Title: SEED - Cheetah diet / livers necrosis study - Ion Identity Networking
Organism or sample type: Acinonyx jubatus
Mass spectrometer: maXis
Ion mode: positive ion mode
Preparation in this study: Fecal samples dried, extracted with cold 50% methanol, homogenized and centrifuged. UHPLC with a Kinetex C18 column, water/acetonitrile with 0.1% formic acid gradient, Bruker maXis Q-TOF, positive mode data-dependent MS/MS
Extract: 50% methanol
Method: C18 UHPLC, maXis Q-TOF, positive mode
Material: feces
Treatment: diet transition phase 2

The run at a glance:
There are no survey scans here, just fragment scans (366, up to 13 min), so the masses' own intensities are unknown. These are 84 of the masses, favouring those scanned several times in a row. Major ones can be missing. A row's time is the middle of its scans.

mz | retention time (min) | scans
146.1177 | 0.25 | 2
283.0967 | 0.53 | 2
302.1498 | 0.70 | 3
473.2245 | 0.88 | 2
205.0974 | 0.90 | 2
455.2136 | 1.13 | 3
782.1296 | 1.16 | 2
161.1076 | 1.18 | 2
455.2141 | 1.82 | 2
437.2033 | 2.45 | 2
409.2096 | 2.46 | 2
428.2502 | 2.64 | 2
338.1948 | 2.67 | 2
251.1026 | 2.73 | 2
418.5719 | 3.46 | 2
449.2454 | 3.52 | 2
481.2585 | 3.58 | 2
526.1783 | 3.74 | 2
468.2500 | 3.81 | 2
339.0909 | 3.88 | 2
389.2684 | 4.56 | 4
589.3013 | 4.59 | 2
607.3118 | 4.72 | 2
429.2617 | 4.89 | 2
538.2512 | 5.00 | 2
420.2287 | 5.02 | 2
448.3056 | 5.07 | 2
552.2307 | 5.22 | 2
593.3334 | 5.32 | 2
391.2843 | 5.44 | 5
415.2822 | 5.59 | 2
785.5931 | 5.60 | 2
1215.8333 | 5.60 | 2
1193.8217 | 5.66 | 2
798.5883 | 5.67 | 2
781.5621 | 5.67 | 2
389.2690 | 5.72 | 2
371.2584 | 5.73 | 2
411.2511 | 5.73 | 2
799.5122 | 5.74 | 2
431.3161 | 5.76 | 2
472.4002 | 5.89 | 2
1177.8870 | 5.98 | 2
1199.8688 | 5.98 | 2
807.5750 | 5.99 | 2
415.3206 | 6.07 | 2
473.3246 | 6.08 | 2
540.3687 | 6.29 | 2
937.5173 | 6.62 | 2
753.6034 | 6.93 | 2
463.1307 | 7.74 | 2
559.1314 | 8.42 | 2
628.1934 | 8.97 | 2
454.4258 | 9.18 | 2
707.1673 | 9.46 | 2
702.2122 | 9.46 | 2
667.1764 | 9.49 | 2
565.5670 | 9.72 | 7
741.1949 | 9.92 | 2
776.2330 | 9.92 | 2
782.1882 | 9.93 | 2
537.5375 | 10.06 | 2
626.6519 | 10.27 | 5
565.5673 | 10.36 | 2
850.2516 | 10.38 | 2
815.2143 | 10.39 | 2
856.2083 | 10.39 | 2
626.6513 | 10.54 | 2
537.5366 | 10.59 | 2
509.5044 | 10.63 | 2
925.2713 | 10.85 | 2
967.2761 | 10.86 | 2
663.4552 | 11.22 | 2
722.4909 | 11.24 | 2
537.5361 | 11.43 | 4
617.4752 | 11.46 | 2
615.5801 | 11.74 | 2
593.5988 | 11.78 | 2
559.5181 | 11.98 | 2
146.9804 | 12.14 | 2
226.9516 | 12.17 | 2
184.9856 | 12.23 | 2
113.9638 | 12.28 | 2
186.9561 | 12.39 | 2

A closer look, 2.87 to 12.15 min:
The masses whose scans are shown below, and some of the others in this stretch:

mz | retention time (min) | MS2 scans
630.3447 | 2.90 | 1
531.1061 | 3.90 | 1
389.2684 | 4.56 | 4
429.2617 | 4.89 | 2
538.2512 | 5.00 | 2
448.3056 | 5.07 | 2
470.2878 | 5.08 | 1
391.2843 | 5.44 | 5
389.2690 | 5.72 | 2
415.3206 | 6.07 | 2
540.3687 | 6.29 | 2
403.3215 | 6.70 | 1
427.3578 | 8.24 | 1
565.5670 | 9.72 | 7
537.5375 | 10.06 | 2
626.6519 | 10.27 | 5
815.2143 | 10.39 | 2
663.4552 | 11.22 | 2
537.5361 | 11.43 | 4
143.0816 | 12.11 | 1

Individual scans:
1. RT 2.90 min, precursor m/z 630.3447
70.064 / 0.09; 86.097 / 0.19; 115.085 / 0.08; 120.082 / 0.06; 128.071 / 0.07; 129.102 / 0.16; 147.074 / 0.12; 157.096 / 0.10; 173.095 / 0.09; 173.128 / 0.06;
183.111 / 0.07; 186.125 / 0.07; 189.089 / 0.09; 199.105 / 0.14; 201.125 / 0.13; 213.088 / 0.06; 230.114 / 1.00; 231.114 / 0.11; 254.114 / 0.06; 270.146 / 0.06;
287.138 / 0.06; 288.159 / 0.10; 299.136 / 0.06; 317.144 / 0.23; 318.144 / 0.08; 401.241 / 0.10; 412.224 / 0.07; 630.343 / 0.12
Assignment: Likely formula C27H47N7O10 ([M+H]+, ion C27H48N7O10+). This scan alone may not settle the call. Estimated probability 0.87.

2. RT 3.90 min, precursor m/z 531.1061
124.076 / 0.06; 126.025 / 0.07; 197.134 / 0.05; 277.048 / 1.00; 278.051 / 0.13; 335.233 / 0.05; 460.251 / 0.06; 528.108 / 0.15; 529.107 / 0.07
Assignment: Tentative composition C30H20NaO8+. Estimated probability 0.73.

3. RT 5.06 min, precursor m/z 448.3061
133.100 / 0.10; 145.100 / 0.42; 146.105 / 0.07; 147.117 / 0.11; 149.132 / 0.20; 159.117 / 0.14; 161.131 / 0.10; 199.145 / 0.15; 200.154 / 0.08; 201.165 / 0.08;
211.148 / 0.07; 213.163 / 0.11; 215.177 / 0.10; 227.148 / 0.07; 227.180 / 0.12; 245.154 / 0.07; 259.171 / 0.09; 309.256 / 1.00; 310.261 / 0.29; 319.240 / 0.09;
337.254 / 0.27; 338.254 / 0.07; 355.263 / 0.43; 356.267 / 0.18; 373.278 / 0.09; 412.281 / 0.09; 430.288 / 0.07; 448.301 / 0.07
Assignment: Tentative composition C26H42NO5+. This ion alone may not settle the call.

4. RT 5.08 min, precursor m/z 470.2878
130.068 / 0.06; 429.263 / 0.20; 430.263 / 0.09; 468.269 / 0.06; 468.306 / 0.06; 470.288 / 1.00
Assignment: Tentative composition C26H41NNaO5+. This ion alone may not settle the call.

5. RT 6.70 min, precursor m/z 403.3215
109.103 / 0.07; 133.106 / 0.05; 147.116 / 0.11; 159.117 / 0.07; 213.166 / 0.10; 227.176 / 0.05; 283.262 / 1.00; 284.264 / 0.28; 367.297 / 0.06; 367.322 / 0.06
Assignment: Tentative composition C26H43O3+. This scan alone may not settle the call.

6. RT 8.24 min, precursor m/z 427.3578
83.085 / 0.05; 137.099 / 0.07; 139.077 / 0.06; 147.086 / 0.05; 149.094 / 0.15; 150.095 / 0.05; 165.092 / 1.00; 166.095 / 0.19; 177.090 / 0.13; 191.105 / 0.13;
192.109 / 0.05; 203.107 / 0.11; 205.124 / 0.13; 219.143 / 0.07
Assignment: Likely formula C29H46O2 ([M+H]+, ion C29H47O2+). This scan alone may not settle the call. Estimated probability 0.70.

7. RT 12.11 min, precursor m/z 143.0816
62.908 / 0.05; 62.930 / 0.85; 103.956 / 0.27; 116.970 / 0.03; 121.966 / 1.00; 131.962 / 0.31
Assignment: Tentative composition C6H11N2O2+. Some main peaks are unassigned, so the spectrum may be mixed.

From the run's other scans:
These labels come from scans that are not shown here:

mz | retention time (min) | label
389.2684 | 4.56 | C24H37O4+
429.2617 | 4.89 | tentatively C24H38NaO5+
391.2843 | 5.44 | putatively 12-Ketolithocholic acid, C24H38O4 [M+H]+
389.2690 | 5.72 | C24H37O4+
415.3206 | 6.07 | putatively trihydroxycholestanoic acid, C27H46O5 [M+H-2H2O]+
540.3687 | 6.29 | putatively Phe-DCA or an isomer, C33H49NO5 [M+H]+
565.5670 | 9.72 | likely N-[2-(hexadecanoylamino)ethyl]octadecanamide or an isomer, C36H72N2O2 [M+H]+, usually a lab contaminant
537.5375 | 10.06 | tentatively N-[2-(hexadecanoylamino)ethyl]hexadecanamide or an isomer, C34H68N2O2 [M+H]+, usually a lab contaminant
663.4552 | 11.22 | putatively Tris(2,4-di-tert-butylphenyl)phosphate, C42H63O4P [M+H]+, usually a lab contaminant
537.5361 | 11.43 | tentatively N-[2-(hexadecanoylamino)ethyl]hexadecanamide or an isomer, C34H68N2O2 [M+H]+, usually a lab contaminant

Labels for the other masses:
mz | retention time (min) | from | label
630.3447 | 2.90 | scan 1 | probably C27H47N7O10 [M+H]+
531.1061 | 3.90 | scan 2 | tentatively C30H20NaO8+
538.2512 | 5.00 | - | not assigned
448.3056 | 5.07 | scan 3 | tentatively C26H42NO5+
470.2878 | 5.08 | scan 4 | tentatively C26H41NNaO5+
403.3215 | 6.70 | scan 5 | tentatively C26H43O3+
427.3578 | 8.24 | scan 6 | probably C29H46O2 [M+H]+
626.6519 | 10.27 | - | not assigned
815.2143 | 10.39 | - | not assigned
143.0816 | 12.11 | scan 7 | tentatively C6H11N2O2+ (the spectrum may be mixed)